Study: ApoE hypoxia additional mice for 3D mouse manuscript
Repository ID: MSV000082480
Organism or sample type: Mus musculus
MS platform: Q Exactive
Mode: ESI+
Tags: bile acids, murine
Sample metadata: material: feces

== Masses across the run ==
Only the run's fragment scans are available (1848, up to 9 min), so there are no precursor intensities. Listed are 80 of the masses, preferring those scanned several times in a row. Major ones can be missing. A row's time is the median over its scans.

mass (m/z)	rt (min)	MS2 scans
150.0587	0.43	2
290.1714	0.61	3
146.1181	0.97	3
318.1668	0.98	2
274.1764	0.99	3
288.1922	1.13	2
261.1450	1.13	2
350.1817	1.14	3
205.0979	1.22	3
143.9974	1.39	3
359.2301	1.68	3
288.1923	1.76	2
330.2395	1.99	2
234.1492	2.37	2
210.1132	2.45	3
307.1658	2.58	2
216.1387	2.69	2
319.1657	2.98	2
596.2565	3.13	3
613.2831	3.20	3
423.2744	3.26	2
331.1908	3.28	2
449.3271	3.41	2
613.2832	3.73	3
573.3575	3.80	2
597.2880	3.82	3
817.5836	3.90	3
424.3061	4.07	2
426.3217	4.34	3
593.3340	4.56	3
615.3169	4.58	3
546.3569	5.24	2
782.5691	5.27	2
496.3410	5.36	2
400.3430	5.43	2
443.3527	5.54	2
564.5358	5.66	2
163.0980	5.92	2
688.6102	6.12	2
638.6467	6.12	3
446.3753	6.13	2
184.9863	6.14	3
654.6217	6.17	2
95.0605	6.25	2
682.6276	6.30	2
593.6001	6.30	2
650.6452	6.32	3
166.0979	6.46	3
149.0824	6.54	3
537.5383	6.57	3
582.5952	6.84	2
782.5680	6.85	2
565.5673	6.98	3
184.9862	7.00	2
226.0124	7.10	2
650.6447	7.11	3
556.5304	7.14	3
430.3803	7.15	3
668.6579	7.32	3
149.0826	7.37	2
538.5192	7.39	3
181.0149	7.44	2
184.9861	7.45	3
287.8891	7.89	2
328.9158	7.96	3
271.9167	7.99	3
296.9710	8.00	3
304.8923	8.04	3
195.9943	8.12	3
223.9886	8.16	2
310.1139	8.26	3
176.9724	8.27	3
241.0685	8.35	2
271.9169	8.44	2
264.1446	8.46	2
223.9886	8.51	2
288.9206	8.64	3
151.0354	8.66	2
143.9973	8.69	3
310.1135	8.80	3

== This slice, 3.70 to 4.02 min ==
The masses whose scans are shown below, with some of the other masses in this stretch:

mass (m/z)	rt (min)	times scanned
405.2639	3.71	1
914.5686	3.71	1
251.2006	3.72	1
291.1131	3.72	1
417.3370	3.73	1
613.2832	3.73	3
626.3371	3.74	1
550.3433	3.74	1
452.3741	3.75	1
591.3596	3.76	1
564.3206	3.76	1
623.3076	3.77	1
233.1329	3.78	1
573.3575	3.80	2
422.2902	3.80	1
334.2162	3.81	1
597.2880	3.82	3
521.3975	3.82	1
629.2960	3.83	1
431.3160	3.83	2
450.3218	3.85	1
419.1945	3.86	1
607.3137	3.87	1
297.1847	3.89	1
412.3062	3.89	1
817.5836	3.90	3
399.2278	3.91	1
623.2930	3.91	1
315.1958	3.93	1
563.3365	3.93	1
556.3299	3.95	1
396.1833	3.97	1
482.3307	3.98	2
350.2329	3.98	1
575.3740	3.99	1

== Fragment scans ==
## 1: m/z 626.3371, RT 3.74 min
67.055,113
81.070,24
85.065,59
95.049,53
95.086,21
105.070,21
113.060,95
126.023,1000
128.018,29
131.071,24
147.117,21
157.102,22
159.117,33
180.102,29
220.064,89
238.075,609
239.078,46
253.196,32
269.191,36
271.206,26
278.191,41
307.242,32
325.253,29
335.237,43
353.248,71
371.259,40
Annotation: Fragments with one fitting formula: 113.060 C6H9O2+, 95.049 C6H7O+, 85.065 C5H9O+, 67.055 C5H7+. Candidate ion formulas, none certain: C32H52NO9S+, score 0.11.

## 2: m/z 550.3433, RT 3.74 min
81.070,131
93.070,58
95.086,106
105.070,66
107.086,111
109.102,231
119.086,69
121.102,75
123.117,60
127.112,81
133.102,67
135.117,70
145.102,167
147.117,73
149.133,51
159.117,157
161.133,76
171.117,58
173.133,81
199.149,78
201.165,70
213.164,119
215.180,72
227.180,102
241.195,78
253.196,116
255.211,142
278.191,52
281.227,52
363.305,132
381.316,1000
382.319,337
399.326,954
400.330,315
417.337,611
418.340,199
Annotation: Ion C27H52NO8S+, likely [M+NH4]+ of C27H48O8S; structure open.

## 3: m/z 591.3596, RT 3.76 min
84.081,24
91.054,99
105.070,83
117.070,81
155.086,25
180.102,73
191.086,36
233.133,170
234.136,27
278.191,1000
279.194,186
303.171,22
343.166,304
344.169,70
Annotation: Best ion formula, uncertain: C26H55O14+. This spectrum alone may not be enough to confirm it. Some main peaks are unassigned, so the spectrum may be mixed.

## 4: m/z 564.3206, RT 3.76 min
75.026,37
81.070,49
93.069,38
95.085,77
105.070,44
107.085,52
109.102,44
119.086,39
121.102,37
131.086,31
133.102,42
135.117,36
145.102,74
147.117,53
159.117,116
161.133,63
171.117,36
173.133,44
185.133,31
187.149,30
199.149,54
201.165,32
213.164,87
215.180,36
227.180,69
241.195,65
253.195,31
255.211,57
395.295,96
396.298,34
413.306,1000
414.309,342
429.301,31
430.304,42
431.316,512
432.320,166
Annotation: Ion C27H50NO9S+, likely [M+NH4]+ of C27H46O9S; structure open.

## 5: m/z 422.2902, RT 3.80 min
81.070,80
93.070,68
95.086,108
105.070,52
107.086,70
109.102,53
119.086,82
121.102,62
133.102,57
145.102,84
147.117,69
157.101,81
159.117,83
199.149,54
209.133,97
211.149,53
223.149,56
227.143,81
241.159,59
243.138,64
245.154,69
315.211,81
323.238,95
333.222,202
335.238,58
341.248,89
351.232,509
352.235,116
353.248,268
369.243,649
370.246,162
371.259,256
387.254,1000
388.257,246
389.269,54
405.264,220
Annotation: [M+NH4]+ of C24H36O5; a weak lead is 3a-7,12-diketo-cholanic-acid, CC(CCC(=O)O)C1CCC2C3C(=O)CC4CC(O)CCC4(C)C3CC(=O)C12C or something close to it. Confidence 0.65. Likely class: Steroids and steroid derivatives.
Annotated peaks: m/z 81.070 C6H9+; m/z 93.070 C7H9+; m/z 95.086 C7H11+; m/z 105.070 C8H9+; m/z 107.086 C8H11+; m/z 109.102 C8H13+; m/z 119.086 C9H11+; m/z 121.102 C9H13+; m/z 133.102 C10H13+; m/z 145.102 C11H13+; m/z 147.117 C11H15+; m/z 157.101 C12H13+; m/z 159.117 C12H15+; m/z 199.149 C15H19+; m/z 209.133 C16H17+; m/z 211.149 C16H19+; m/z 223.149 C17H19+; m/z 227.143 C16H19O+; m/z 245.154 C16H21O2+ (C8H19NO3 lost); m/z 323.238 C23H31O+; m/z 333.222 C24H29O+; m/z 341.248 C23H33O2+; m/z 351.232 C24H31O2+; m/z 369.243 C24H33O3+ (2 H2O + NH3 lost); m/z 387.254 C24H35O4+ (H2O + NH3 lost); m/z 405.264 C24H37O5+ (NH3 lost)
Possible structures for C24H36O5 [M+NH4]+ (probability): 3a-7,12-diketo-cholanic-acid, CC(CCC(=O)O)C1CCC2C3C(=O)CC4CC(O)CCC4(C)C3CC(=O)C12C: 0.34; 3alpha-Hydroxy-1,7-dioxo-5beta-cholan-24-oic Acid, CC(CCC(=O)O)C1CCC2C3C(=O)CC4CC(O)CC(=O)C4(C)C3CCC12C: 0.05; CC(CCC(=O)O)C1CCC2C3CC(=O)C4CC(=O)CCC4(C)C3CC(O)C12C: 0.03; none of these: 0.58

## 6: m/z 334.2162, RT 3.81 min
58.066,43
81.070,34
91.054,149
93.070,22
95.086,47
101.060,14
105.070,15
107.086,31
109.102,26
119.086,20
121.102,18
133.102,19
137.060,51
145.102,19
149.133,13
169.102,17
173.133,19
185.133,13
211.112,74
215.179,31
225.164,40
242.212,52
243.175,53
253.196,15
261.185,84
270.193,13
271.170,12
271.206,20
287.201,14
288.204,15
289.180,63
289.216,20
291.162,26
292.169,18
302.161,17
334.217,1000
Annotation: Neutral losses: C3H6 to 292.169. Fragments with one fitting formula: 173.133 C13H17+, 169.102 C13H13+, 149.133 C11H17+, 145.102 C11H13+, 133.102 C10H13+, 121.102 C9H13+, 119.086 C9H11+, 109.102 C8H13+, 107.086 C8H11+, 105.070 C8H9+, 101.060 C5H9O2+, 95.086 C7H11+, 93.070 C7H9+, 91.054 C7H7+, 81.070 C6H9+, 58.066 C3H8N+. Commonly read as 91.054 (benzyl or tropylium), though other structures fit.

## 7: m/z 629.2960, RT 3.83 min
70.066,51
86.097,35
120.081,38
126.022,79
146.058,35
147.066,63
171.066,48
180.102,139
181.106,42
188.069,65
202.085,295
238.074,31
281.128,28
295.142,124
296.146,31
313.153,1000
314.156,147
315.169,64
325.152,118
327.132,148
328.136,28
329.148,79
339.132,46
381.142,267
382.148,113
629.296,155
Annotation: Ion C33H42N4NaO7+, likely [M+Na]+ of C33H42N4O7; structure open. Confidence 0.82. Likely class: Tetrapyrroles and derivatives.
Annotated peaks: m/z 70.066 C4H8N+; m/z 147.066 C6H11O4+; m/z 171.066 C8H11O4+; m/z 180.102 C10H14NO2+; m/z 188.069 C9H11NNaO2+; m/z 202.085 C10H13NNaO2+; m/z 315.169 C16H24N2NaO3+; m/z 339.132 C17H20N2NaO4+; m/z 629.296 precursor

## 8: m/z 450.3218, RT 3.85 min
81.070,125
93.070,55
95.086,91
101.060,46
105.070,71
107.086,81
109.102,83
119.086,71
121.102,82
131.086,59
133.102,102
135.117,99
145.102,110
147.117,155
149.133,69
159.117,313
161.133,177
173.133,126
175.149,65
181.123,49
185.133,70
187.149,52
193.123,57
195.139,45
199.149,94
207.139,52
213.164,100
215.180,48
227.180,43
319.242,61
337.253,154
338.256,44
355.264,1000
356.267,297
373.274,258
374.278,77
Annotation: Ion C26H44NO5+, likely [M+NH4]+ of C26H40O5; structure open. Confidence 0.84. Likely class: Steroids and steroid derivatives.
Annotated peaks: m/z 81.070 C6H9+; m/z 93.070 C7H9+; m/z 95.086 C7H11+; m/z 101.060 C5H9O2+; m/z 105.070 C8H9+; m/z 107.086 C8H11+; m/z 109.102 C8H13+; m/z 119.086 C9H11+; m/z 121.102 C9H13+; m/z 131.086 C10H11+; m/z 133.102 C10H13+; m/z 135.117 C10H15+; m/z 145.102 C11H13+; m/z 147.117 C11H15+; m/z 149.133 C11H17+; m/z 159.117 C12H15+; m/z 161.133 C12H17+; m/z 173.133 C13H17+; m/z 175.149 C13H19+; m/z 181.123 C11H17O2+; m/z 185.133 C14H17+; m/z 187.149 C14H19+; m/z 193.123 C12H17O2+; m/z 195.139 C12H19O2+; m/z 199.149 C15H19+; m/z 207.139 C13H19O2+; m/z 213.164 C16H21+; m/z 215.180 C16H23+; m/z 227.180 C17H23+; m/z 319.242 C24H31+; m/z 337.253 C24H33O+; m/z 355.264 C24H35O2+; m/z 373.274 C24H37O3+ (C2H7NO2 lost)
Possible structures for C26H40O5 [M+NH4]+ (probability): CC(=O)OC1CCC2(C)C(CC(=O)C3C2CCC2(C)C(C(C)CCC(=O)O)CCC32)C1: 0.10; CC(=O)OC1CCC2(C)C(C1)C(=O)CC1C2CCC2(C)C(C(C)CCC(=O)O)CCC12 (in silico): 0.04; none of these: 0.86

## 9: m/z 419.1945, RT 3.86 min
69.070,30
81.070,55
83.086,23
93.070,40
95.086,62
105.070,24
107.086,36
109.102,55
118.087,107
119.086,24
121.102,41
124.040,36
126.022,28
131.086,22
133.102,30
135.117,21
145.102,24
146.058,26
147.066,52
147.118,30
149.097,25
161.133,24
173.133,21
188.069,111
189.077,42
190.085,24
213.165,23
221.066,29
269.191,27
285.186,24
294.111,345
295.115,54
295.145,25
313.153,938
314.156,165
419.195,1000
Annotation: Best ion formula, uncertain: C23H28N2NaO4+. Confidence 0.64.
Annotated peaks: m/z 81.070 C6H9+; m/z 93.070 C7H9+; m/z 95.086 C7H11+; m/z 109.102 C8H13+; m/z 118.087 C5H12NO2+; m/z 121.102 C9H13+; m/z 147.066 C6H11O4+; m/z 188.069 C9H11NNaO2+; m/z 294.111 C16H17NNaO3+ (C7H11NO lost); m/z 313.153 C16H22N2NaO3+ (C7H6O lost); m/z 419.195 precursor

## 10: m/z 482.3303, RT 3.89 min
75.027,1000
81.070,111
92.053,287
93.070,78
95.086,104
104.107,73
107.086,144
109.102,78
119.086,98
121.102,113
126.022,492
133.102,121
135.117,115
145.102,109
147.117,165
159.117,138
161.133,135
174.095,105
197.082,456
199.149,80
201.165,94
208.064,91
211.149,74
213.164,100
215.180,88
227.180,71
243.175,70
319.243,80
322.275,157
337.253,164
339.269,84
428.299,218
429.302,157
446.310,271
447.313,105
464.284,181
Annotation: [M+H]+ of C27H47NO4S; a weak lead is CSCCNC(=O)CCC(C)C1CCC2C3C(O)C(O)C4CC(O)CCC4(C)C3CCC12C or something close to it. A better scan would help confirm this. Confidence 0.50.
Annotated peaks: m/z 75.027 C3H7S+; m/z 81.070 C6H9+; m/z 92.053 C3H10NS+; m/z 93.070 C7H9+; m/z 95.086 C7H11+; m/z 104.107 C5H14NO+; m/z 107.086 C8H11+; m/z 109.102 C8H13+; m/z 119.086 C9H11+; m/z 121.102 C9H13+; m/z 126.022 C2H8NO3S+; m/z 133.102 C10H13+; m/z 135.117 C10H15+; m/z 145.102 C11H13+; m/z 147.117 C11H15+; m/z 159.117 C12H15+; m/z 161.133 C12H17+; m/z 174.095 C8H16NOS+; m/z 197.082 C10H13O4+; m/z 199.149 C15H19+; m/z 201.165 C15H21+; m/z 208.064 C7H14NO4S+; m/z 211.149 C16H19+; m/z 213.164 C16H21+; m/z 215.180 C16H23+; m/z 227.180 C17H23+; m/z 243.175 C17H23O+; m/z 319.243 C24H31+; m/z 322.275 C20H36NO2+ (C7H12O2S lost); m/z 337.253 C24H33O+; m/z 339.269 C24H35O+; m/z 428.299 C27H42NOS+ (3 H2O lost); m/z 446.310 C27H44NO2S+ (2 H2O lost)
Possible structures for C27H47NO4S [M+H]+ (probability): CSCCNC(=O)CCC(C)C1CCC2C3C(O)C(O)C4CC(O)CCC4(C)C3CCC12C: 0.37; CSCCNC(=O)CCC(C)C1CCC2C3C(O)CC4CC(O)CCC4(C)C3CC(O)C12C: 0.13; none of these: 0.50

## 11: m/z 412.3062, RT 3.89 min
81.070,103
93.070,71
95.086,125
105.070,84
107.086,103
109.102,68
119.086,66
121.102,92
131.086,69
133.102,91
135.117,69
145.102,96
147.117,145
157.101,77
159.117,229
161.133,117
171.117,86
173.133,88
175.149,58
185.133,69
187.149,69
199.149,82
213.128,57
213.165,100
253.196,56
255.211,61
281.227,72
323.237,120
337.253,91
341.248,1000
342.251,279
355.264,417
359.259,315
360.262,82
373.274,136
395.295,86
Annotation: Tentatively Norcholic acid, CC(CC(=O)O)C1CCC2C3C(O)CC4CC(O)CCC4(C)C3CC(O)C12C (C23H38O5, [M+NH4]+). Confidence 0.51. Likely class: Steroids and steroid derivatives.
Annotated peaks: m/z 81.070 C6H9+; m/z 93.070 C7H9+; m/z 95.086 C7H11+; m/z 105.070 C8H9+; m/z 107.086 C8H11+; m/z 109.102 C8H13+; m/z 119.086 C9H11+; m/z 121.102 C9H13+; m/z 131.086 C10H11+; m/z 133.102 C10H13+; m/z 135.117 C10H15+; m/z 145.102 C11H13+; m/z 147.117 C11H15+; m/z 157.101 C12H13+; m/z 159.117 C12H15+; m/z 161.133 C12H17+; m/z 171.117 C13H15+; m/z 173.133 C13H17+; m/z 175.149 C13H19+; m/z 185.133 C14H17+; m/z 187.149 C14H19+; m/z 199.149 C15H19+; m/z 213.128 C15H17O+; m/z 213.165 C16H21+; m/z 281.227 C21H29+; m/z 323.237 C23H31O+; m/z 341.248 C23H33O2+; m/z 359.259 C23H35O3+ (2 H2O + NH3 lost)
Possible structures for C23H38O5 [M+NH4]+ (probability): Norcholic acid, CC(CC(=O)O)C1CCC2C3C(O)CC4CC(O)CCC4(C)C3CC(O)C12C: 0.51; CC(CCC(=O)O)C1CCC2C1C(O)CC1C2C(O)CC2CC(O)CCC21C: 0.08; CC(CCC(=O)O)C1CCC2C3C(O)CC4CC(O)CCC4C3CC(O)C12C: 0.05; Noravicholic acid, CC(CC(=O)O)C1C(O)CC2C3C(O)CC4CC(O)CCC4(C)C3CCC21C: 0.04; CC(CCC(=O)O)C1C(O)CC2C1CCC1C2C(O)CC2CC(O)CCC21C: 0.04; none of these: 0.28

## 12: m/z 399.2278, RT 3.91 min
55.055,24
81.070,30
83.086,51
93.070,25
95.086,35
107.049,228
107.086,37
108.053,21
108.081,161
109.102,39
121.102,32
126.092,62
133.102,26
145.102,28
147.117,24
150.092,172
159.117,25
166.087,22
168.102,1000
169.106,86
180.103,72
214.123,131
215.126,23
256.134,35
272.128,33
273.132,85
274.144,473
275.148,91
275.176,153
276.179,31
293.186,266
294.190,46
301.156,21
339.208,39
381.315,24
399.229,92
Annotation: Ion C23H31N2O4+, likely [M+H]+ of C23H30N2O4; structure open. Confidence 0.82.
Annotated peaks: m/z 83.086 C6H11+; m/z 107.049 C7H7O+; m/z 108.081 C7H10N+; m/z 126.092 C7H12NO+; m/z 150.092 C9H12NO+; m/z 168.102 C9H14NO2+; m/z 180.103 C10H14NO2+; m/z 214.123 C14H16NO+ (C9H15NO3 lost); m/z 274.144 C16H20NO3+ (C7H11NO lost); m/z 275.176 C16H23N2O2+ (C7H8O2 lost); m/z 293.186 C16H25N2O3+ (C7H6O lost); m/z 399.229 precursor

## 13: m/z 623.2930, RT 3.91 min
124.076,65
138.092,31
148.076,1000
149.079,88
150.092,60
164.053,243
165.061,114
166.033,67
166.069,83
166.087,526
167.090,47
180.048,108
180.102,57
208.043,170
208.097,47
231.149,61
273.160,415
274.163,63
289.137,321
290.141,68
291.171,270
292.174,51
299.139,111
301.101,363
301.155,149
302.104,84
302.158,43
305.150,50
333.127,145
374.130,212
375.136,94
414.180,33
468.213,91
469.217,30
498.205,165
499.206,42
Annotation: Fragments with one fitting formula: 150.092 C9H12NO+, 124.076 C7H10NO+.

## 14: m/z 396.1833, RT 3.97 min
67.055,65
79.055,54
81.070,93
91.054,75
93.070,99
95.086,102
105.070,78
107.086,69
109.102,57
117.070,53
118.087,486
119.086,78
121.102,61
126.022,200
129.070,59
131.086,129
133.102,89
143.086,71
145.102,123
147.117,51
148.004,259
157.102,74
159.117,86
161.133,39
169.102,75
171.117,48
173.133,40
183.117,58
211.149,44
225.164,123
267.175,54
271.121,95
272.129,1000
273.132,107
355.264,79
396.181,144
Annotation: Fragments with one fitting formula: 169.102 C13H13+, 159.117 C12H15+, 157.102 C12H13+, 147.117 C11H15+, 145.102 C11H13+, 143.086 C11H11+, 133.102 C10H13+, 131.086 C10H11+, 129.070 C10H9+, 121.102 C9H13+, 119.086 C9H11+, 118.087 C5H12NO2+, 117.070 C9H9+, 109.102 C8H13+, 107.086 C8H11+, 105.070 C8H9+, 95.086 C7H11+, 93.070 C7H9+, 91.054 C7H7+, 81.070 C6H9+, 79.055 C6H7+, 67.055 C5H7+. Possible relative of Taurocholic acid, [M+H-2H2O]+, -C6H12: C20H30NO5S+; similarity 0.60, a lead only.

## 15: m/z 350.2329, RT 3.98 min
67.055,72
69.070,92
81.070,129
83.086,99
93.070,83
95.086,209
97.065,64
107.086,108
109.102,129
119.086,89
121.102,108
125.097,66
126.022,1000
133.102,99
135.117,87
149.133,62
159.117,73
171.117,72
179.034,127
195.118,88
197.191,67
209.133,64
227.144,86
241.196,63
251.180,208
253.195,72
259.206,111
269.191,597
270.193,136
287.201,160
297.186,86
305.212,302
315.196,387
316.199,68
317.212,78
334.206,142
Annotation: Best ion formula, uncertain: C20H32NO4+. Confidence 0.55.
Annotated peaks: m/z 67.055 C5H7+; m/z 69.070 C5H9+; m/z 81.070 C6H9+; m/z 83.086 C6H11+; m/z 93.070 C7H9+; m/z 95.086 C7H11+; m/z 97.065 C6H9O+; m/z 107.086 C8H11+; m/z 109.102 C8H13+; m/z 119.086 C9H11+; m/z 121.102 C9H13+; m/z 125.097 C8H13O+; m/z 133.102 C10H13+; m/z 135.117 C10H15+; m/z 149.133 C11H17+; m/z 159.117 C12H15+ (C8H17NO4 lost); m/z 171.117 C13H15+ (C7H17NO4 lost); m/z 179.034 C9H7O4+ (C11H25N lost); m/z 197.191 C13H25O+ (C7H7NO3 lost); m/z 241.196 C18H25+ (C2H7NO4 lost); m/z 251.180 C19H23+; m/z 253.195 C19H25+; m/z 259.206 C18H27O+ (C2H5NO3 lost); m/z 269.191 C19H25O+; m/z 287.201 C19H27O2+ (CH5NO2 lost); m/z 297.186 C20H25O2+ (2 H2O + NH3 lost); m/z 305.212 C19H29O3+ (CH3NO lost); m/z 315.196 C20H27O3+ (H2O + NH3 lost)

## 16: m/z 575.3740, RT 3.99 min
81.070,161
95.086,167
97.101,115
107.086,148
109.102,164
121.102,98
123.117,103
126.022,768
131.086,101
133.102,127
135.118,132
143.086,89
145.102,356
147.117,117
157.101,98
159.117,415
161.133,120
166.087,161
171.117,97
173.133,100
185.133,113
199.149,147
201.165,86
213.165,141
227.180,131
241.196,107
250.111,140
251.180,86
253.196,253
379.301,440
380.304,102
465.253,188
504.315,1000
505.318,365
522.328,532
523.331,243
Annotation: [M+NH4]+ of C29H51NO7S; a weak lead is CC(CCCC(C)C1CCC2C3C(O)CC4CC(O)CCC4(C)C3CC(O)C12C)C(=O)NCCS(=O)(=O)O or something close to it. Confidence 0.52. Likely class: Steroids and steroid derivatives.
Annotated peaks: m/z 81.070 C6H9+; m/z 95.086 C7H11+; m/z 97.101 C7H13+; m/z 107.086 C8H11+; m/z 109.102 C8H13+; m/z 121.102 C9H13+; m/z 123.117 C9H15+; m/z 126.022 C2H8NO3S+; m/z 131.086 C10H11+; m/z 133.102 C10H13+; m/z 135.118 C10H15+; m/z 143.086 C11H11+; m/z 145.102 C11H13+; m/z 147.117 C11H15+; m/z 157.101 C12H13+; m/z 159.117 C12H15+; m/z 161.133 C12H17+; m/z 166.087 C9H12NO2+; m/z 171.117 C13H15+; m/z 173.133 C13H17+; m/z 185.133 C14H17+; m/z 199.149 C15H19+; m/z 201.165 C15H21+; m/z 213.165 C16H21+; m/z 227.180 C17H23+; m/z 241.196 C18H25+; m/z 250.111 C10H20NO4S+; m/z 253.196 C19H25+; m/z 504.315 C29H46NO4S+; m/z 522.328 C29H48NO5S+ (2 H2O + NH3 lost)
Possible structures for C29H51NO7S [M+NH4]+ (probability): CC(CCCC(C)C1CCC2C3C(O)CC4CC(O)CCC4(C)C3CC(O)C12C)C(=O)NCCS(=O)(=O)O: 0.27; CC(CCCC(C)C1CCC2C3C(O)CC4CC(O)CC(O)C4(C)C3CCC12C)C(=O)NCCS(=O)(=O)O: 0.03; none of these: 0.70

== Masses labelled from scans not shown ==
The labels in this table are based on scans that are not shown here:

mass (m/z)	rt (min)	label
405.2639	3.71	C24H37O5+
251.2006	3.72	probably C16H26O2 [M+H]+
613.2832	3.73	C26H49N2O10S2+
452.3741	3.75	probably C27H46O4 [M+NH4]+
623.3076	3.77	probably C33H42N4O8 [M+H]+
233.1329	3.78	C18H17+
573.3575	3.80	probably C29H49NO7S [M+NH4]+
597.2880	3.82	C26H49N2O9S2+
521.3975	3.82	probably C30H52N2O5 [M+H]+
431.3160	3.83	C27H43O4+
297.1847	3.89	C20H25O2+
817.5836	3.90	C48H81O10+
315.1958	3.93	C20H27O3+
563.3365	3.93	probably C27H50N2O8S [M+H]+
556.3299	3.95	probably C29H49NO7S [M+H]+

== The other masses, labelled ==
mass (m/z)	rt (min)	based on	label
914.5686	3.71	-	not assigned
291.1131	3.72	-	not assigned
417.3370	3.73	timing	probably [M+H-H2O]+ of the molecule that gives 452.3741 (C27H46O4)
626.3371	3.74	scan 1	not assigned
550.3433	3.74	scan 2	probably C27H48O8S [M+NH4]+
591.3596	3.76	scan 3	tentatively C26H55O14+ (the spectrum may be mixed)
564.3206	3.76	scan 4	probably C27H46O9S [M+NH4]+
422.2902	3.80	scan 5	tentatively 3a-7,12-diketo-cholanic-acid or an isomer, C24H36O5 [M+NH4]+
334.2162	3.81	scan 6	not assigned
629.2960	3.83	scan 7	probably C33H42N4O7 [M+Na]+
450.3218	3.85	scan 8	probably C26H40O5 [M+NH4]+
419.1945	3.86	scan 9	tentatively C23H28N2NaO4+
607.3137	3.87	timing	probably [M+H]+ of the molecule that gives 629.2960 (C33H42N4O7)
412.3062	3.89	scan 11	tentatively Norcholic acid, C23H38O5 [M+NH4]+
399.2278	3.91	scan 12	probably C23H30N2O4 [M+H]+
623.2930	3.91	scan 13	not assigned
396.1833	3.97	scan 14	not assigned
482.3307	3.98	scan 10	tentatively CSCCNC(=O)CCC(C)C1CCC2C3C(O)C(O)C4CC(O)CCC4(C)C3CCC12C or an isomer, C27H47NO4S [M+H]+
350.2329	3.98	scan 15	tentatively C20H32NO4+
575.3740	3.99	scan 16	tentatively CC(CCCC(C)C1CCC2C3C(O)CC4CC(O)CCC4(C)C3CC(O)C12C)C(=O)NCCS(=O)(=O)O or an isomer, C29H51NO7S [M+NH4]+

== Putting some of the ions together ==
- At 3.75 min, 2 masses probably come from one molecule, C27H46O4: 452.3741 [M+NH4]+ and 417.3370 [M+H-H2O]+.
- At 3.83 min, 2 masses probably come from one molecule, C33H42N4O7: 629.2960 [M+Na]+ and 607.3137 [M+H]+.